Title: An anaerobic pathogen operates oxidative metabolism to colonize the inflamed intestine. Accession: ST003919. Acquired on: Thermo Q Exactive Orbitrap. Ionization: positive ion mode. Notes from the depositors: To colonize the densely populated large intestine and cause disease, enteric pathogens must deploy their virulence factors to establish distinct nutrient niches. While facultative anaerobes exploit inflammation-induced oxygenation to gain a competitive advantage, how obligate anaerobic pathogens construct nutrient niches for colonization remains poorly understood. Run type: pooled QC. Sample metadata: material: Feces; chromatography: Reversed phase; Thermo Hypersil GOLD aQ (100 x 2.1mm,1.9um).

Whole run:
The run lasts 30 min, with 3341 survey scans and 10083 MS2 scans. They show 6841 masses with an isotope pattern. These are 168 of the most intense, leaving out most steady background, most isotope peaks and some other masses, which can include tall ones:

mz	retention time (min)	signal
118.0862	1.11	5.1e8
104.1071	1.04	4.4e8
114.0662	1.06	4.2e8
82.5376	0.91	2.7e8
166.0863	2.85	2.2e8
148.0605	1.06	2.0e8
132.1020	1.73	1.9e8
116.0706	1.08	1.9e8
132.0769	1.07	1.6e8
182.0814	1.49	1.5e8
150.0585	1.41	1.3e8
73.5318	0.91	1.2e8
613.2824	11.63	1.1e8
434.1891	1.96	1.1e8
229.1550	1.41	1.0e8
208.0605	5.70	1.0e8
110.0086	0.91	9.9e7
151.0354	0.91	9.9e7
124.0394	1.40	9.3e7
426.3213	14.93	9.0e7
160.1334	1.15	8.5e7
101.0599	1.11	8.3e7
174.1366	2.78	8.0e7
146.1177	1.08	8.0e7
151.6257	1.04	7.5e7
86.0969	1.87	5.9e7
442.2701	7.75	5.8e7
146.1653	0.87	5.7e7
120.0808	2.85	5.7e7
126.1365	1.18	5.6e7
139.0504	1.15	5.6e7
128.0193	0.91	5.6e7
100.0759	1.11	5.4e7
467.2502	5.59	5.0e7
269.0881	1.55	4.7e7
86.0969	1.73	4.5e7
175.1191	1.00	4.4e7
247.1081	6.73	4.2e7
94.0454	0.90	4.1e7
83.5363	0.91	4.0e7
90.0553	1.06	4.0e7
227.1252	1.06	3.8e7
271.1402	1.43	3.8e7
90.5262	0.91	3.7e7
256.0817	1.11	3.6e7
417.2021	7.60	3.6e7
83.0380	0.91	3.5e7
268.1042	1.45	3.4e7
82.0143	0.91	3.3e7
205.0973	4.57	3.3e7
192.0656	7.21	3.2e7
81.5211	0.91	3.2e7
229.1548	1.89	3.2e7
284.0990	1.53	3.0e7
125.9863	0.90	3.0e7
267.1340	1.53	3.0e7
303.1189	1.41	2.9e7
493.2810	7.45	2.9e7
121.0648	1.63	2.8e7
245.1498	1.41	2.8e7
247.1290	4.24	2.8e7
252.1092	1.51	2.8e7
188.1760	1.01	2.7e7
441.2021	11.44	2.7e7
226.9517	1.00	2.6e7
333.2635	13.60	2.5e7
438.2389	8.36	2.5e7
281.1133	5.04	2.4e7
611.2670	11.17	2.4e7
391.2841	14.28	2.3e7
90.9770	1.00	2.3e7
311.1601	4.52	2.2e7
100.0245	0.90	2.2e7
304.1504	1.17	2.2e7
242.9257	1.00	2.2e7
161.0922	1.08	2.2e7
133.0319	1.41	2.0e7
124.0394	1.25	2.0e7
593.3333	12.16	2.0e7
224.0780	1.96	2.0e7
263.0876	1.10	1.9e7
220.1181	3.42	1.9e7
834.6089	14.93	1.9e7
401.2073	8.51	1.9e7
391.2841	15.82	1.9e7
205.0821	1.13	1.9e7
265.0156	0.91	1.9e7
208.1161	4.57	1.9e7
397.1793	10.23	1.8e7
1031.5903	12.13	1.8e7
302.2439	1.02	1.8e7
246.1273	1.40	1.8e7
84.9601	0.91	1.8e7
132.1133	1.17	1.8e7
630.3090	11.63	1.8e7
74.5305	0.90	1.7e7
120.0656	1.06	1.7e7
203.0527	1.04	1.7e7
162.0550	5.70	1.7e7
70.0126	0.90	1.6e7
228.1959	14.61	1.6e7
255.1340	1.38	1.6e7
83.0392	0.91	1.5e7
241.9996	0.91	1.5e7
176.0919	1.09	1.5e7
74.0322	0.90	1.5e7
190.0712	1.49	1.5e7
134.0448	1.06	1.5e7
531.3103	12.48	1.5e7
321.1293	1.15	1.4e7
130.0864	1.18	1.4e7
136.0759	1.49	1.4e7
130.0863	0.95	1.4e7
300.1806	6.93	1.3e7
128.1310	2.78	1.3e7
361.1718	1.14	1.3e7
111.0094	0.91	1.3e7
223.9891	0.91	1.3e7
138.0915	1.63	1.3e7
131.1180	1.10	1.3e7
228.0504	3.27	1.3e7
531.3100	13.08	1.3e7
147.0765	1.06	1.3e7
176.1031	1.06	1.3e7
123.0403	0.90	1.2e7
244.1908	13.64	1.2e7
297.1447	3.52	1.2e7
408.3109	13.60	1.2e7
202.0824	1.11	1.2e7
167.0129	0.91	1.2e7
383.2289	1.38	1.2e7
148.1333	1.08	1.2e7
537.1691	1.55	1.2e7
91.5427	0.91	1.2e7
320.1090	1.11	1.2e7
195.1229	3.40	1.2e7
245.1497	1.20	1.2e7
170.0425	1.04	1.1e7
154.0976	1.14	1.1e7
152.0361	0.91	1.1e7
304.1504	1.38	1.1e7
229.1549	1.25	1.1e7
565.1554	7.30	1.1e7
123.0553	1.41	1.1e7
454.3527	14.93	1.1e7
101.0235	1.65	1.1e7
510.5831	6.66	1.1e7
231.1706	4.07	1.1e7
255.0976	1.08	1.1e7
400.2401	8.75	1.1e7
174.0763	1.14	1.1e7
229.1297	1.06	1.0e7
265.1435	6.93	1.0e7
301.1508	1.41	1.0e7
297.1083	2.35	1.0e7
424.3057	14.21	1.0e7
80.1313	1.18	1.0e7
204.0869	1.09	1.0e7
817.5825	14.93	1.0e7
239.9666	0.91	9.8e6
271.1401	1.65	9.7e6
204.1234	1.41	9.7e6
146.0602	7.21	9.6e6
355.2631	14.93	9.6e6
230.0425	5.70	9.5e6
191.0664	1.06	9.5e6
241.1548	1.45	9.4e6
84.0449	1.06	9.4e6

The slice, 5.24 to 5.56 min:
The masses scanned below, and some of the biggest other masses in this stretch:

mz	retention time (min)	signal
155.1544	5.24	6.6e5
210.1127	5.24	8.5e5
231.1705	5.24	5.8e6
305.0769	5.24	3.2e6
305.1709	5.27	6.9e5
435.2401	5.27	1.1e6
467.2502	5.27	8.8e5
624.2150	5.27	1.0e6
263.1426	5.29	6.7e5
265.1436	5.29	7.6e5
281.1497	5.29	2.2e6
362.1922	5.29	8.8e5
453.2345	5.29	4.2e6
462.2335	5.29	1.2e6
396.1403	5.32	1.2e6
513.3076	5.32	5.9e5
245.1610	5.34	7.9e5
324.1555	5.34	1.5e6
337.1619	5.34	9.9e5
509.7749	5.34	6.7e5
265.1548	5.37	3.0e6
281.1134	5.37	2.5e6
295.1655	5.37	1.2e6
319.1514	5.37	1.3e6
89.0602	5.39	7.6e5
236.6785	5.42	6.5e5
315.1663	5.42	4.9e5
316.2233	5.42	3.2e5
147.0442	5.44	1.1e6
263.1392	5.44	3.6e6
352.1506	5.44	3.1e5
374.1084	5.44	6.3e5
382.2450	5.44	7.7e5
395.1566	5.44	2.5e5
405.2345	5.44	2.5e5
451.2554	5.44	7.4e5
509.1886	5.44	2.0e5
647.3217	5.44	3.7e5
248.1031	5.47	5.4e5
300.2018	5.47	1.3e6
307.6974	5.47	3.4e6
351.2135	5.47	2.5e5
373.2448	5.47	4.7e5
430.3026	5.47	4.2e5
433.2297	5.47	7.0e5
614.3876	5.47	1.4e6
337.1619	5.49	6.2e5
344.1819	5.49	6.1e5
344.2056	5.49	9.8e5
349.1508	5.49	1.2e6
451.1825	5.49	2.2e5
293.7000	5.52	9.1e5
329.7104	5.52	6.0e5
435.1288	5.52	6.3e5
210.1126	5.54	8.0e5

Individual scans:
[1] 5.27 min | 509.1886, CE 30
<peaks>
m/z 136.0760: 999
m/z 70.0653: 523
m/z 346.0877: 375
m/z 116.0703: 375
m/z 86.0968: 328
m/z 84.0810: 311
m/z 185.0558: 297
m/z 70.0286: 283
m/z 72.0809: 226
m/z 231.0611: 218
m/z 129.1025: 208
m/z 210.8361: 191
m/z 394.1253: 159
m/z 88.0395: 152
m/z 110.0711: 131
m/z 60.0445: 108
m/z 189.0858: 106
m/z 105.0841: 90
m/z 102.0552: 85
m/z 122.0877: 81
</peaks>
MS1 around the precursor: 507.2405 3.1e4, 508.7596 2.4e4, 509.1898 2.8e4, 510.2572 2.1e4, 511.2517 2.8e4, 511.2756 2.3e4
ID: Likely formula C22H28N4O10 ([M+H]+, ion C22H29N4O10+). Confidence 0.93.
Peaks: 60.0445 C2H6NO+; 70.0286 C3H4NO+; 70.0653 C4H8N+; 72.0809 C4H10N+; 84.0810 C5H10N+; 86.0968 C5H12N+; 88.0395 C3H6NO2+; 102.0552 C4H8NO2+; 110.0711 C5H8N3+; 116.0703 C5H10NO2+; 129.1025 C6H13N2O+; 136.0760 C8H10NO+; 185.0558 C7H9N2O4+; 231.0611 C8H11N2O6+; 346.0877 C12H16N3O9+; 394.1253 C17H20N3O8+
Ranked candidates for C22H28N4O10 [M+H]+: NC(CC(=O)O)C(=O)NC(CC(=O)O)C(=O)NC(Cc1ccc(O)cc1)C(=O)N1CCCC1C(=O)O (in silico), p=0.22; something else, p=0.78

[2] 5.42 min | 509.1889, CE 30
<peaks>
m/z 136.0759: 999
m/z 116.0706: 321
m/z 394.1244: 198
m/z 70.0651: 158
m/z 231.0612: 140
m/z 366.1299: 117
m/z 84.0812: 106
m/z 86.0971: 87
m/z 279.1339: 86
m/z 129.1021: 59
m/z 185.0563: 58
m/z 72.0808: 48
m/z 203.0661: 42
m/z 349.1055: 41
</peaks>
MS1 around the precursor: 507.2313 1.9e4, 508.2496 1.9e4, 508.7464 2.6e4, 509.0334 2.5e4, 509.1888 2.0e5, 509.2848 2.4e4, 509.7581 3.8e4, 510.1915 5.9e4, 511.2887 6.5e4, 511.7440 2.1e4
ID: Likely formula C22H28N4O10 ([M+H]+, ion C22H29N4O10+). Confidence 0.98.
Peaks: 70.0651 C4H8N+; 72.0808 C4H10N+; 84.0812 C5H10N+; 86.0971 C5H12N+; 116.0706 C5H10NO2+; 129.1021 C6H13N2O+; 136.0759 C8H10NO+; 185.0563 C7H9N2O4+; 203.0661 C7H11N2O5+; 231.0612 C8H11N2O6+; 279.1339 C14H19N2O4+; 366.1299 C16H20N3O7+; 394.1244 C17H20N3O8+
Ranked candidates for C22H28N4O10 [M+H]+: NC(CC(=O)O)C(=O)NC(CC(=O)O)C(=O)NC(Cc1ccc(O)cc1)C(=O)N1CCCC1C(=O)O (in silico), p=0.22; something else, p=0.78

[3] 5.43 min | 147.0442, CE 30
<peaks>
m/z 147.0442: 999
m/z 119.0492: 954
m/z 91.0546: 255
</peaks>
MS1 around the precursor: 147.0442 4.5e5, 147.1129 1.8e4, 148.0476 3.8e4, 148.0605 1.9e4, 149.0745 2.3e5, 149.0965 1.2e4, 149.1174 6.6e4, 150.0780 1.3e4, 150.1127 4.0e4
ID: The ion is C9H7O2+. Confidence 0.99.
Peaks: 91.0546 C7H7+; 119.0492 C8H7O+; 147.0442 C9H7O2+ precursor

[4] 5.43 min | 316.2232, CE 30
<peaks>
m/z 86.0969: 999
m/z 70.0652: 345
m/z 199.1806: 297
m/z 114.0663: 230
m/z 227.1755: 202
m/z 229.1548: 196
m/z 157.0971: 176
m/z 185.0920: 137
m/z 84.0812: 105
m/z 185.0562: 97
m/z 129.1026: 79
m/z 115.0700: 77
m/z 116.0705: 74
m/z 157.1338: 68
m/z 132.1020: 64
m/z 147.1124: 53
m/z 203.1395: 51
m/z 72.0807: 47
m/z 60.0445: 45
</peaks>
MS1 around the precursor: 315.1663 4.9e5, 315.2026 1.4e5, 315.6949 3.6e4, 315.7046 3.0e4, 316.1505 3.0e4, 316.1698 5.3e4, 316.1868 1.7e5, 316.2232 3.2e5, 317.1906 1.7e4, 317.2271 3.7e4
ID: Likely formula C15H29N3O4 ([M+H]+, ion C15H30N3O4+). Confidence 0.93.
Peaks: 60.0445 C2H6NO+; 70.0652 C4H8N+; 72.0807 C4H10N+; 84.0812 C5H10N+; 86.0969 C5H12N+; 114.0663 C4H8N3O+; 116.0705 C5H10NO2+; 129.1026 C6H13N2O+; 132.1020 C6H14NO2+; 147.1124 C6H15N2O2+; 157.0971 C7H13N2O2+; 157.1338 C8H17N2O+; 185.0920 C8H13N2O3+; 199.1806 C11H23N2O+; 203.1395 C9H19N2O3+; 227.1755 C12H23N2O2+; 229.1548 C11H21N2O3+

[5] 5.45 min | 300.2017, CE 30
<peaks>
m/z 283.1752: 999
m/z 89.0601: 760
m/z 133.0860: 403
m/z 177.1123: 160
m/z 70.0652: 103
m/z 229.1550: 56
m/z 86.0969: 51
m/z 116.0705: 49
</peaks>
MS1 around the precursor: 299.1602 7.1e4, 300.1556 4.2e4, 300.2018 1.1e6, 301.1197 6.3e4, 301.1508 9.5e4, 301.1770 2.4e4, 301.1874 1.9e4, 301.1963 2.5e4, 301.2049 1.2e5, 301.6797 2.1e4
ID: C12H26O7, seen as [M+NH4]+; assigned to Hexaethylene glycol, OCCOCCOCCOCCOCCOCCO. Confidence 0.92. Likely class: Organooxygen compounds.
Peaks: 89.0601 C4H9O2+ from *CCOCCO; 133.0860 C6H13O3+ from *CCOCCOCCO; 283.1752 C12H27O7+
Ranked candidates for C12H26O7 [M+NH4]+: Hexaethylene glycol, OCCOCCOCCOCCOCCOCCO, p=0.92; something else, p=0.08

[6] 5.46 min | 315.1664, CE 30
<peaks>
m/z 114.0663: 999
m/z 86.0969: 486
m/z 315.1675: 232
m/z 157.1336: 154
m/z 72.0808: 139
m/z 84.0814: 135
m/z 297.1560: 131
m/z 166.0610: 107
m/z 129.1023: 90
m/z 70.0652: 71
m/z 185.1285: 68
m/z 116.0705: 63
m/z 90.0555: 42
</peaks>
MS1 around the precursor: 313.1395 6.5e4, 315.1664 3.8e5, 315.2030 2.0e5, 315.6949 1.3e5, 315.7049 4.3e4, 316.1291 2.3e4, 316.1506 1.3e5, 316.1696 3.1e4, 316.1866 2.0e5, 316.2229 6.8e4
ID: Ranked ion formulas (unconfirmed): C13H23N4O5+ 0.94. The first would be C13H22N4O5 as [M+H]+. Assuming C13H23N4O5+: fragment formulas: 297.1560 C13H21N4O4+, 185.1285 C9H17N2O2+, 166.0610 C7H8N3O2+, 157.1336 C8H17N2O+, 129.1023 C6H13N2O+, 114.0663 C4H8N3O+, 90.0555 C3H8NO2+, 86.0969 C5H12N+, 84.0814 C5H10N+, 72.0808 C4H10N+, 70.0652 C4H8N+. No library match. The spectrum may be mixed.

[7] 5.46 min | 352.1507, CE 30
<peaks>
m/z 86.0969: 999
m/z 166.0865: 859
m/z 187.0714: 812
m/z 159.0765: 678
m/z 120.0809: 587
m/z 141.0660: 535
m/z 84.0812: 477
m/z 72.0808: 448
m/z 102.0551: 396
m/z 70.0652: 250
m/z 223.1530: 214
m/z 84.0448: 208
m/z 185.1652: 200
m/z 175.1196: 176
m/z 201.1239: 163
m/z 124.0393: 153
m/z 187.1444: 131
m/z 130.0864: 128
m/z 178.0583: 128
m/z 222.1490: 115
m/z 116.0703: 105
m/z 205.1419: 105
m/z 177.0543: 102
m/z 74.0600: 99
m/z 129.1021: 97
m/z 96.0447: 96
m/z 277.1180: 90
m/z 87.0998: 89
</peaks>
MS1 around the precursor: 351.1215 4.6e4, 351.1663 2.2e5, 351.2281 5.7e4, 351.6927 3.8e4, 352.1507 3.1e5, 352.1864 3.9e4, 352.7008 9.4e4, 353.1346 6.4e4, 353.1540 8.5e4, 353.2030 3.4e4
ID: Likely formula C16H21N3O6 ([M+H]+, ion C16H22N3O6+). Confidence 1.00.
Peaks: 70.0652 C4H8N+; 72.0808 C4H10N+; 74.0600 C3H8NO+; 84.0448 C4H6NO+; 84.0812 C5H10N+; 86.0969 C5H12N+; 96.0447 C5H6NO+; 102.0551 C4H8NO2+; 116.0703 C5H10NO2+; 120.0809 C8H10N+; 124.0393 C6H6NO2+; 129.1021 C6H13N2O+; 130.0864 C6H12NO2+; 141.0660 C6H9N2O2+; 159.0765 C6H11N2O3+; 166.0865 C9H12NO2+; 177.0543 C10H9O3+; 187.0714 C7H11N2O4+; 201.1239 C9H17N2O3+; 222.1490 C13H20NO2+; 277.1180 C14H17N2O4+
Ranked candidates for C16H21N3O6 [M+H]+: Gly-Glu-Phe, NCC(=O)NC(CCC(=O)O)C(=O)NC(Cc1ccccc1)C(=O)O, p=0.49; something else, p=0.51

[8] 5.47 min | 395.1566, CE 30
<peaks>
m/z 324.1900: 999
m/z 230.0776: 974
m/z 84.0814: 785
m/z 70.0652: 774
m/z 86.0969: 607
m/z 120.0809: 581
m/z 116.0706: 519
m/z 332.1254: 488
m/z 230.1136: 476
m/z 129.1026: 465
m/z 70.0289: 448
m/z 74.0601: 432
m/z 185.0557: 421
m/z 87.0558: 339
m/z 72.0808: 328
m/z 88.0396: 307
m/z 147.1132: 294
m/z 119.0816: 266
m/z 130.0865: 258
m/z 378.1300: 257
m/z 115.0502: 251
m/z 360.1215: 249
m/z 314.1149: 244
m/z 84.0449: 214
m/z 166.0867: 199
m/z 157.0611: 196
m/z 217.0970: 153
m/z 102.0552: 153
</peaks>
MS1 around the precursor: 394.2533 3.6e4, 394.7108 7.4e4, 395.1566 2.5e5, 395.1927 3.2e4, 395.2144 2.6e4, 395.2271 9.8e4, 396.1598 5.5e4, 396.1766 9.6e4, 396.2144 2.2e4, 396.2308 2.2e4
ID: Neutral losses: NH3 to 378.1300. By mass alone: 166.0867 C9H12NO2+, 157.0611 C6H9N2O3+, 147.1132 C6H15N2O2+, 130.0865 C6H12NO2+, 129.1026 C6H13N2O+, 120.0809 C8H10N+, 119.0816 C4H11N2O2+, 116.0706 C5H10NO2+, 115.0502 C4H7N2O2+, 102.0552 C4H8NO2+, 88.0396 C3H6NO2+, 87.0558 C3H7N2O+, 86.0969 C5H12N+, 84.0814 C5H10N+, 84.0449 C4H6NO+, 74.0601 C3H8NO+, 72.0808 C4H10N+, 70.0652 C4H8N+, 70.0289 C3H4NO+. Possible markers: 120.0809 (phenylalanine immonium), 84.0814 (lysine or pipecolate immonium), 84.0449 (glutamate or glutamine fragment). No formula scored well. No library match.

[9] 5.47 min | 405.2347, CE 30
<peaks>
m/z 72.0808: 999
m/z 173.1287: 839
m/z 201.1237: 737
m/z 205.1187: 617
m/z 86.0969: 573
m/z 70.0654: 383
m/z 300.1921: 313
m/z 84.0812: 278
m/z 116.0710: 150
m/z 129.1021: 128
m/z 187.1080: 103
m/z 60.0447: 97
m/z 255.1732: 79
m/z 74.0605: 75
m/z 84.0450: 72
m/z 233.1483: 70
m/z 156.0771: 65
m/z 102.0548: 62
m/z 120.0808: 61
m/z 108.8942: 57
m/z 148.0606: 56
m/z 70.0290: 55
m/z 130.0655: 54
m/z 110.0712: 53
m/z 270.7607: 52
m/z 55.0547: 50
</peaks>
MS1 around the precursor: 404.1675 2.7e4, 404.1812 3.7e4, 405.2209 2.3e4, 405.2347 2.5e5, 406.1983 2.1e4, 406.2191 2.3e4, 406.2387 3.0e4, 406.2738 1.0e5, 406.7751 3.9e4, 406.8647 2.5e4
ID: Likely formula C17H32N4O7 ([M+H]+, ion C17H33N4O7+). Confidence 0.96. Likely class: Polypeptides.
Peaks: 55.0547 C4H7+; 60.0447 C2H6NO+; 70.0290 C3H4NO+; 70.0654 C4H8N+; 72.0808 C4H10N+; 74.0605 C3H8NO+; 84.0450 C4H6NO+; 84.0812 C5H10N+; 86.0969 C5H12N+; 102.0548 C4H8NO2+; 110.0712 C5H8N3+; 116.0710 C5H10NO2+; 120.0808 C8H10N+; 129.1021 C6H13N2O+; 130.0655 C9H8N+; 148.0606 C5H10NO4+; 156.0771 C6H10N3O2+; 173.1287 C8H17N2O2+; 187.1080 C8H15N2O3+; 201.1237 C9H17N2O3+; 205.1187 C8H17N2O4+; 300.1921 C14H26N3O4+
Ranked candidates for C17H32N4O7 [M+H]+: CC(C)CC(NC(=O)C(N)CO)C(=O)NC(C(=O)NC(CO)C(=O)O)C(C)C (in silico), p=0.11; something else, p=0.89

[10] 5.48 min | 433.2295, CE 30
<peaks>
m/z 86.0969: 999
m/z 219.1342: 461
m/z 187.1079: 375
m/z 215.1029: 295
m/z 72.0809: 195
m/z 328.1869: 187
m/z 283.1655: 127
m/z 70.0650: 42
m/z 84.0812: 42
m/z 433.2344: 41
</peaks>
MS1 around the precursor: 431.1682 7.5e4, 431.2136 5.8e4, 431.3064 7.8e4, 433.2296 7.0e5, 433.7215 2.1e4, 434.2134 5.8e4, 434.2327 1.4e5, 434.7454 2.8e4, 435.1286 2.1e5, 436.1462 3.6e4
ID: Likely formula C18H32N4O8 ([M+H]+, ion C18H33N4O8+). Confidence 0.99. Likely class: Polypeptides.
Peaks: 70.0650 C4H8N+; 72.0809 C4H10N+; 84.0812 C5H10N+; 86.0969 C5H12N+; 187.1079 C8H15N2O3+; 215.1029 C9H15N2O4+; 219.1342 C9H19N2O4+; 283.1655 C14H23N2O4+; 328.1869 C15H26N3O5+; 433.2344 C18H33N4O8+ precursor
Ranked candidates for C18H32N4O8 [M+H]+: CCC(C)C(NC(=O)C(NC(=O)C(N)CC(=O)O)C(C)C)C(=O)NC(CO)C(=O)O (in silico), p=0.06; CC(C)CC(NC(=O)C(NC(=O)C(N)CC(=O)O)C(C)C)C(=O)NC(CO)C(=O)O (in silico), p=0.04; something else, p=0.90

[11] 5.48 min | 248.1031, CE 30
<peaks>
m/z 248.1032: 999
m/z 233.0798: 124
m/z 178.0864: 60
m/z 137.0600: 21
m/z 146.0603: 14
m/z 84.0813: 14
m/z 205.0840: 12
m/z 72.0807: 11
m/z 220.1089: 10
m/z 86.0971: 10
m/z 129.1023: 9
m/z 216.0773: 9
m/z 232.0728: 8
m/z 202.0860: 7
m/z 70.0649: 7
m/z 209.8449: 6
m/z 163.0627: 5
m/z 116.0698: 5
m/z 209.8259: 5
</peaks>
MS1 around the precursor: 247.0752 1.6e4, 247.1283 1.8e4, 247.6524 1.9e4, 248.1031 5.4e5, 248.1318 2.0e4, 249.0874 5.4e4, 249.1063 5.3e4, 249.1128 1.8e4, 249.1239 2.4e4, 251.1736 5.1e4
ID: Likely formula C12H13N3O3 ([M+H]+, ion C12H14N3O3+). Confidence 1.00.
Peaks: 70.0649 C4H8N+; 72.0807 C4H10N+; 84.0813 C5H10N+; 116.0698 C5H10NO2+; 137.0600 C8H9O2+; 146.0603 C9H8NO+; 178.0864 C10H12NO2+; 216.0773 C11H10N3O2+; 220.1089 C11H14N3O2+; 232.0728 C11H10N3O3+; 233.0798 C11H11N3O3+•; 248.1032 C12H14N3O3+ precursor
Ranked candidates for C12H13N3O3 [M+H]+: COc1cc(C=C2C(=O)N=C(N)N2C)ccc1O, p=0.10; something else, p=0.90

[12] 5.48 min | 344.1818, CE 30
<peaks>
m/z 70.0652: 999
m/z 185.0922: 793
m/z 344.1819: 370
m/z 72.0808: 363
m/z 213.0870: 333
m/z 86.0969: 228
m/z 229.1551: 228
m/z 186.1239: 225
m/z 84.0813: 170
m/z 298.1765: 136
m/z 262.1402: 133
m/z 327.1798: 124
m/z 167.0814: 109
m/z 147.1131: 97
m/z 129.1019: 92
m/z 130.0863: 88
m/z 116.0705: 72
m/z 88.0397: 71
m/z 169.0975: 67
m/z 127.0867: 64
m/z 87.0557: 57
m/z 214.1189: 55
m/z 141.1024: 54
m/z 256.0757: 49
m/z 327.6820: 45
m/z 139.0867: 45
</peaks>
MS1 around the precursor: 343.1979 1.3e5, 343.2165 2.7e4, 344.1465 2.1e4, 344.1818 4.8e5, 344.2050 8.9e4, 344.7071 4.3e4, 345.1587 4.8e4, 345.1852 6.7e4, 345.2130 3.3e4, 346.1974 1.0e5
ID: Likely formula C15H25N3O6 ([M+H]+, ion C15H26N3O6+). Confidence 0.99.
Peaks: 70.0652 C4H8N+; 72.0808 C4H10N+; 84.0813 C5H10N+; 86.0969 C5H12N+; 87.0557 C3H7N2O+; 88.0397 C3H6NO2+; 116.0705 C5H10NO2+; 127.0867 C6H11N2O+; 129.1019 C6H13N2O+; 130.0863 C6H12NO2+; 139.0867 C7H11N2O+; 141.1024 C7H13N2O+; 147.1131 C6H15N2O2+; 167.0814 C8H11N2O2+; 169.0975 C8H13N2O2+; 185.0922 C8H13N2O3+; 186.1239 C8H16N3O2+; 213.0870 C9H13N2O4+; 214.1189 C9H16N3O3+; 229.1551 C11H21N2O3+; 262.1402 C10H20N3O5+; 298.1765 C14H24N3O4+; 327.1798 C15H25N3O5+•; 344.1819 C15H26N3O6+ precursor

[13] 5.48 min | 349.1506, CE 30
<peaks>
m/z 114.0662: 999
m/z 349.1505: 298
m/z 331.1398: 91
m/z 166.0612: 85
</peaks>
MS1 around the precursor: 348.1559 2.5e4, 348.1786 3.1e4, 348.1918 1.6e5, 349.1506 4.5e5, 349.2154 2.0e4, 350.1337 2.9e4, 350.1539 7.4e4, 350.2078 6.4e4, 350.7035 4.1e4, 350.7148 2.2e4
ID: Level 4: C16H20N4O5 | [M+H]+.
Peaks: 114.0662 C4H8N3O+; 166.0612 C7H8N3O2+; 331.1398 C16H19N4O4+; 349.1505 C16H21N4O5+ precursor

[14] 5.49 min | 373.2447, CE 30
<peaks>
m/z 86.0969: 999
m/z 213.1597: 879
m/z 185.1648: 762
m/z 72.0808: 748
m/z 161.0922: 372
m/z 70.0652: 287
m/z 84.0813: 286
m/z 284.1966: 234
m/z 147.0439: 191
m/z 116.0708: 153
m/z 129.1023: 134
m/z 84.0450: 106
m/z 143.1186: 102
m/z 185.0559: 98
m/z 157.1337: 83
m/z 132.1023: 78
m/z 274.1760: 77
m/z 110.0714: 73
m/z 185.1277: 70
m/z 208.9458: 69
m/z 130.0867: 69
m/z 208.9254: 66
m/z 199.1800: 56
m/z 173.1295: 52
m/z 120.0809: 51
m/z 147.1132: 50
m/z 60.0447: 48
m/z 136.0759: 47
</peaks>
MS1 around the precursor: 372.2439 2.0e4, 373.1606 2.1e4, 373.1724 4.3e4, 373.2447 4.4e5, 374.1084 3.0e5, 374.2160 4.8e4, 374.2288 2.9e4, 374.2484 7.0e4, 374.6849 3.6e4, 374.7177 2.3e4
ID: Likely formula C17H32N4O5 ([M+H]+, ion C17H33N4O5+). Confidence 0.95. Likely class: Polypeptides.
Peaks: 60.0447 C2H6NO+; 70.0652 C4H8N+; 72.0808 C4H10N+; 84.0450 C4H6NO+; 84.0813 C5H10N+; 86.0969 C5H12N+; 110.0714 C5H8N3+; 116.0708 C5H10NO2+; 120.0809 C8H10N+; 129.1023 C6H13N2O+; 130.0867 C6H12NO2+; 132.1023 C6H14NO2+; 136.0759 C8H10NO+; 143.1186 C7H15N2O+; 147.0439 C9H7O2+; 147.1132 C6H15N2O2+; 157.1337 C8H17N2O+; 161.0922 C6H13N2O3+; 173.1295 C8H17N2O2+; 185.0559 C7H9N2O4+; 185.1277 C9H17N2O2+; 185.1648 C10H21N2O+; 199.1800 C11H23N2O+; 213.1597 C11H21N2O2+; 274.1760 C12H24N3O4+; 284.1966 C14H26N3O3+
Ranked candidates for C17H32N4O5 [M+H]+: CCC(C)C(NC(=O)C(N)C(C)C)C(=O)NC(C)C(=O)NC(C)C(=O)O (in silico), p=0.15; something else, p=0.85

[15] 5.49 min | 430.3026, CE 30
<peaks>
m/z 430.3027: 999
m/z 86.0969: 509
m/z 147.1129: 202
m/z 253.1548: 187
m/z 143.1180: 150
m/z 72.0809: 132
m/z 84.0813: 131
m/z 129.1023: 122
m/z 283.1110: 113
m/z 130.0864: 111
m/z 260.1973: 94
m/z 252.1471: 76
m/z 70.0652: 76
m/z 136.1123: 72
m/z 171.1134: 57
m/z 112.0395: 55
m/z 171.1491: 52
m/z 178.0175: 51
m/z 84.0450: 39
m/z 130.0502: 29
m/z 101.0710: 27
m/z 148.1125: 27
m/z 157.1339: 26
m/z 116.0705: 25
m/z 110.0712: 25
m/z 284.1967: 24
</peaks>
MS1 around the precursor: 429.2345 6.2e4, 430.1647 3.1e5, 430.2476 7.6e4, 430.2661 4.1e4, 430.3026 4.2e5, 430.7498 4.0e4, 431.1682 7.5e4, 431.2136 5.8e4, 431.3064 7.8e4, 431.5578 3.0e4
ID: Likely formula C20H39N5O5 ([M+H]+, ion C20H40N5O5+). Confidence 0.99. Likely class: Polypeptides.
Peaks: 70.0652 C4H8N+; 72.0809 C4H10N+; 84.0450 C4H6NO+; 84.0813 C5H10N+; 86.0969 C5H12N+; 101.0710 C4H9N2O+; 110.0712 C5H8N3+; 112.0395 C5H6NO2+; 116.0705 C5H10NO2+; 129.1023 C6H13N2O+; 130.0502 C5H8NO3+; 130.0864 C6H12NO2+; 136.1123 C9H14N+; 143.1180 C7H15N2O+; 147.1129 C6H15N2O2+; 148.1125 C10H14N+; 157.1339 C8H17N2O+; 171.1134 C8H15N2O2+; 171.1491 C9H19N2O+; 252.1471 C13H20N2O3+•; 253.1548 C13H21N2O3+; 260.1973 C12H26N3O3+; 284.1967 C14H26N3O3+; 430.3027 C20H40N5O5+ precursor

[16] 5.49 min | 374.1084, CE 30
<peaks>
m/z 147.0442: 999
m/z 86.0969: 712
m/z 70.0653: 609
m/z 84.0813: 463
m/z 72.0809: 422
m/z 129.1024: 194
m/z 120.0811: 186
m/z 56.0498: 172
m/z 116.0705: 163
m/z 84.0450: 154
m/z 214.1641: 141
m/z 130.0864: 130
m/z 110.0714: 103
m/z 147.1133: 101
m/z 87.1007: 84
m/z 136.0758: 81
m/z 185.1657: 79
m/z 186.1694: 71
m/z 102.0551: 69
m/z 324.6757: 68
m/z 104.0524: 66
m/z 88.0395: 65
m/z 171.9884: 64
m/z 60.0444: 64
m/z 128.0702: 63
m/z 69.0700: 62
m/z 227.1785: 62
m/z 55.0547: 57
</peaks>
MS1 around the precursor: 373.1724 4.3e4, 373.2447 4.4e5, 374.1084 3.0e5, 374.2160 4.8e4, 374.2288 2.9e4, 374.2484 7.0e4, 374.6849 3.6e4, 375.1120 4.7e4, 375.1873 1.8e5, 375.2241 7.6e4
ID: The ion is C15H20NO10+. Confidence 0.93.
Peaks: 55.0547 C4H7+; 69.0700 C5H9+; 147.0442 C9H7O2+

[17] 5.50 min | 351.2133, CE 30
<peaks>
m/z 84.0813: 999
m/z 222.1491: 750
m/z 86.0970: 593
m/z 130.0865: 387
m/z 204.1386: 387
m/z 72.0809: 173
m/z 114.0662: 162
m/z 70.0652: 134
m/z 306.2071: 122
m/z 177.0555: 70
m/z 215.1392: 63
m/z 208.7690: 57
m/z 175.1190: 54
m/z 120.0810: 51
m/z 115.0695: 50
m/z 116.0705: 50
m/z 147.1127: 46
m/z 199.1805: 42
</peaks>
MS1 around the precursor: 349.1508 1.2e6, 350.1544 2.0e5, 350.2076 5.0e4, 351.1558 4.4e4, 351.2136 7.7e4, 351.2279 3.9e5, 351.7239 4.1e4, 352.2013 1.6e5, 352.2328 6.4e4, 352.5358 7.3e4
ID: By mass alone: 130.0865 C6H12NO2+, 120.0810 C8H10N+, 114.0662 C4H8N3O+, 86.0970 C5H12N+, 84.0813 C5H10N+, 72.0809 C4H10N+, 70.0652 C4H8N+. Possible markers: 86.0970 (leucine or isoleucine immonium), 84.0813 (lysine or pipecolate immonium). No formula scored well. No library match. The spectrum may be mixed.

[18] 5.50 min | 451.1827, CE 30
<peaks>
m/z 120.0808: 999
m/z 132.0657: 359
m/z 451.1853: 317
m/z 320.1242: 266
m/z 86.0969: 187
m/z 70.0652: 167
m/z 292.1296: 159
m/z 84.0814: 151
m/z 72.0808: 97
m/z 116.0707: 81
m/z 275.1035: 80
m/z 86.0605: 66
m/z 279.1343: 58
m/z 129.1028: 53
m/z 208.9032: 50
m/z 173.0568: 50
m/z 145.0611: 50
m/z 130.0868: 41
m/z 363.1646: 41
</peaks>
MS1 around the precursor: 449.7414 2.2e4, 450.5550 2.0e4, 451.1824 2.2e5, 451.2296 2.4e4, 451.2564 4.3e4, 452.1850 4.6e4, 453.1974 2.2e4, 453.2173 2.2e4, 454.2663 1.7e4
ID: Likely formula C20H26N4O8 ([M+H]+, ion C20H27N4O8+). Confidence 0.99. Likely class: Carboxylic acids and derivatives.
Peaks: 70.0652 C4H8N+; 72.0808 C4H10N+; 84.0814 C5H10N+; 86.0605 C4H8NO+; 86.0969 C5H12N+; 116.0707 C5H10NO2+; 120.0808 C8H10N+; 129.1028 C6H13N2O+; 130.0868 C6H12NO2+; 132.0657 C5H10NO3+; 145.0611 C5H9N2O3+; 173.0568 C6H9N2O4+; 275.1035 C14H15N2O4+; 279.1343 C14H19N2O4+; 292.1296 C14H18N3O4+; 320.1242 C15H18N3O5+; 451.1853 C20H27N4O8+ precursor
Ranked candidates for C20H26N4O8 [M+H]+: NCC(=O)NC(CC(=O)O)C(=O)NC(Cc1ccccc1)C(=O)N1CC(O)CC1C(=O)O (in silico), p=0.11; something else, p=0.89

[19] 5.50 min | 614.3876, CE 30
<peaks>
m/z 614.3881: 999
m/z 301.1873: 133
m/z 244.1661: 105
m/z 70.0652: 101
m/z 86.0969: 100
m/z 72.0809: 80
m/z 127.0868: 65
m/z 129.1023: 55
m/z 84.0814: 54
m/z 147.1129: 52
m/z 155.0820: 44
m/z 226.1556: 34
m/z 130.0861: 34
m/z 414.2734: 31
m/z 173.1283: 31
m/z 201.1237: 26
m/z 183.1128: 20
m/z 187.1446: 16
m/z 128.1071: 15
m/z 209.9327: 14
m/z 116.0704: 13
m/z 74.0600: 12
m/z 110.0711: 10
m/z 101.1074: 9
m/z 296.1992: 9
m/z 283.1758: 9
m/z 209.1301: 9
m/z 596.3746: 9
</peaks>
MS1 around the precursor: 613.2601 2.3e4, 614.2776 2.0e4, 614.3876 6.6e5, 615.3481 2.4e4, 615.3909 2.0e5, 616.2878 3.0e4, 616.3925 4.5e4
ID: Likely formula C28H51N7O8 ([M+H]+, ion C28H52N7O8+). Confidence 0.97. Likely class: Polypeptides.
Peaks: 70.0652 C4H8N+; 72.0809 C4H10N+; 74.0600 C3H8NO+; 84.0814 C5H10N+; 86.0969 C5H12N+; 101.1074 C5H13N2+; 110.0711 C5H8N3+; 116.0704 C5H10NO2+; 127.0868 C6H11N2O+; 128.1071 C7H14NO+; 129.1023 C6H13N2O+; 130.0861 C6H12NO2+; 147.1129 C6H15N2O2+; 155.0820 C7H11N2O2+; 173.1283 C8H17N2O2+; 183.1128 C9H15N2O2+; 187.1446 C9H19N2O2+; 201.1237 C9H17N2O3+; 226.1556 C11H20N3O2+; 244.1661 C11H22N3O3+; 301.1873 C13H25N4O4+; 414.2734 C21H38N2O6+•; 614.3881 C28H52N7O8+ precursor
Ranked candidates for C28H51N7O8 [M+H]+: CC(C)CC(NC(=O)C(NC(=O)C(N)C(C)C)C(C)O)C(=O)NCC(=O)N1CCCC1C(=O)NC(CCCCN)C(=O)O (in silico), p=0.14; something else, p=0.86

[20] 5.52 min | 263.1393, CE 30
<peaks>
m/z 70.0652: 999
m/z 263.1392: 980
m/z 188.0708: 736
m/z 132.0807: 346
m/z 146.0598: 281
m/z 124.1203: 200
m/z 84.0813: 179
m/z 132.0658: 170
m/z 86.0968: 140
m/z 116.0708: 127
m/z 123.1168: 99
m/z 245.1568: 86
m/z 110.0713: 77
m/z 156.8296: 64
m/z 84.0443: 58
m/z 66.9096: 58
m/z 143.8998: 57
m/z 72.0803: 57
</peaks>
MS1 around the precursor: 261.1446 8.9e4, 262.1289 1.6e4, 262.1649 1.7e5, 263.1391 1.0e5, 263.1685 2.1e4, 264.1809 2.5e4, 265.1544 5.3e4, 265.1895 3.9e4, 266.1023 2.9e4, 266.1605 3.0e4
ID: The ion is C14H19N2O3+. Confidence 1.00.
Peaks: 70.0652 C4H8N+; 72.0803 C4H10N+; 84.0443 C4H6NO+; 84.0813 C5H10N+; 86.0968 C5H12N+; 116.0708 C5H10NO2+; 123.1168 C9H15+; 132.0658 C5H10NO3+; 132.0807 C9H10N+; 146.0598 C9H8NO+; 188.0708 C11H10NO2+; 263.1392 C14H19N2O3+ precursor

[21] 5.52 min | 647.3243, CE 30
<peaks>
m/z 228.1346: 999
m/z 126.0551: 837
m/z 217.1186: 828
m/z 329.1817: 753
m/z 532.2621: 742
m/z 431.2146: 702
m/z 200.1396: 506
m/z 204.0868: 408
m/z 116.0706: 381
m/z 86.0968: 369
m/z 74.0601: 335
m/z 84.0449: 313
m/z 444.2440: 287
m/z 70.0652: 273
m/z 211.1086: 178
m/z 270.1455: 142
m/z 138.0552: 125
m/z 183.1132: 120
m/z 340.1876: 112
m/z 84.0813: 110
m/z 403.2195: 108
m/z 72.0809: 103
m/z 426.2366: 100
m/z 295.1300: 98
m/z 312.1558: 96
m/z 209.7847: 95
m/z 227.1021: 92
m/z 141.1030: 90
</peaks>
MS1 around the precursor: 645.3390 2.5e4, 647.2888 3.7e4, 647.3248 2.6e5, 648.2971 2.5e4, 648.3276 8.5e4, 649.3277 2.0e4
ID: Likely formula C27H46N6O12 ([M+H]+, ion C27H47N6O12+). Confidence 0.97. Likely class: Carboxylic acids and derivatives.
Peaks: 70.0652 C4H8N+; 72.0809 C4H10N+; 74.0601 C3H8NO+; 84.0449 C4H6NO+; 84.0813 C5H10N+; 86.0968 C5H12N+; 116.0706 C5H10NO2+; 126.0551 C6H8NO2+; 138.0552 C7H8NO2+; 141.1030 C7H13N2O+; 183.1132 C9H15N2O2+; 200.1396 C9H18N3O2+; 204.0868 C8H14NO5+; 211.1086 C10H15N2O3+; 217.1186 C9H17N2O4+; 227.1021 C10H15N2O4+; 228.1346 C10H18N3O3+; 270.1455 C12H20N3O4+; 312.1558 C14H22N3O5+; 340.1876 C16H26N3O5+; 403.2195 C17H31N4O7+; 431.2146 C18H31N4O8+; 444.2440 C18H38NO11+; 532.2621 C22H38N5O10+
Ranked candidates for C27H46N6O12 [M+H]+: CC(=O)NC1C(NC(=O)CC(N)C(=O)NC(CC(C)C)C(=O)NC(C(=O)N2CCCC2C(=O)O)C(C)O)OC(CO)C(O)C1O (in silico), p=0.09; CC(=O)NC1C(OC(C)C(NC(=O)C(CC(C)C)NC(=O)C(N)CC(N)=O)C(=O)N2CCCC2C(=O)O)OC(CO)C(O)C1O (in silico), p=0.03; something else, p=0.88

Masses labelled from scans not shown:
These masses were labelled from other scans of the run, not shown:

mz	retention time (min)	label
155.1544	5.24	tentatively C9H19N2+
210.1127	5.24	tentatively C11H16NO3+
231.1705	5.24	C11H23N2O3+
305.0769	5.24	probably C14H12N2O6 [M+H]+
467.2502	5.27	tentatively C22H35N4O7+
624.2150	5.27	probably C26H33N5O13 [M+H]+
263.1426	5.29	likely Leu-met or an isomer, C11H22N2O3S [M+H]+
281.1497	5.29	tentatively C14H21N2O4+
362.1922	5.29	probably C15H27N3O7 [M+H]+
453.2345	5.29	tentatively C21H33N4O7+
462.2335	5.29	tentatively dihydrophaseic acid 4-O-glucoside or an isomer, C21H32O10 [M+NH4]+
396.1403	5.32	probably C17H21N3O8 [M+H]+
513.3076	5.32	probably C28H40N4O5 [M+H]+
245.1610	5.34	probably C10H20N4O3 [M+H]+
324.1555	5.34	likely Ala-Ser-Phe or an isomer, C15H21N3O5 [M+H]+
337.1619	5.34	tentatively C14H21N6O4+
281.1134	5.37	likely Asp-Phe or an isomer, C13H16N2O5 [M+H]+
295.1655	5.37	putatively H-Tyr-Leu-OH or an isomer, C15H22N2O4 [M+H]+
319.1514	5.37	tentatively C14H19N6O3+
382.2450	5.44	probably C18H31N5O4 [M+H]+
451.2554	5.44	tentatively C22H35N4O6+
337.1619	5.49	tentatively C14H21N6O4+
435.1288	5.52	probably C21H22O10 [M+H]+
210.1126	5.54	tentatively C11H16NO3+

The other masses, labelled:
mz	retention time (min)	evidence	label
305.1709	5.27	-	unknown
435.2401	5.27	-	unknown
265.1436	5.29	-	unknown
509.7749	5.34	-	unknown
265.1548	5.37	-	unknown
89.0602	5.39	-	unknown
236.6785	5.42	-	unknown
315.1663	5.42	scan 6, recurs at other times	unknown (perhaps background, or a peak's tail)
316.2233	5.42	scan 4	probably C15H29N3O4 [M+H]+
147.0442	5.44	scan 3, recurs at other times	C9H7O2+ (perhaps background, or a peak's tail)
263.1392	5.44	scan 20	C14H19N2O3+
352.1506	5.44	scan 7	probably C16H21N3O6 [M+H]+
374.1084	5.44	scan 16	C15H20NO10+
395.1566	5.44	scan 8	unknown
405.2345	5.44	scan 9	probably C17H32N4O7 [M+H]+
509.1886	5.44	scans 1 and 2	probably C22H28N4O10 [M+H]+
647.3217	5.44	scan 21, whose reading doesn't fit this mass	unknown
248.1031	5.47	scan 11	probably C12H13N3O3 [M+H]+
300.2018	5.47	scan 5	Hexaethylene glycol, C12H26O7 [M+NH4]+, usually a lab contaminant
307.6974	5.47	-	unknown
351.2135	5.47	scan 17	unknown
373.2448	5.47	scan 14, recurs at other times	probably C17H32N4O5 [M+H]+ (perhaps background, or a peak's tail)
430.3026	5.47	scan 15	probably C20H39N5O5 [M+H]+
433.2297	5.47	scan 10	probably C18H32N4O8 [M+H]+
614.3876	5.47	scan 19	probably C28H51N7O8 [M+H]+
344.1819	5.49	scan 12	probably C15H25N3O6 [M+H]+
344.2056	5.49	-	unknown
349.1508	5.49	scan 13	probably C16H20N4O5 [M+H]+
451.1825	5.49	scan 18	probably C20H26N4O8 [M+H]+
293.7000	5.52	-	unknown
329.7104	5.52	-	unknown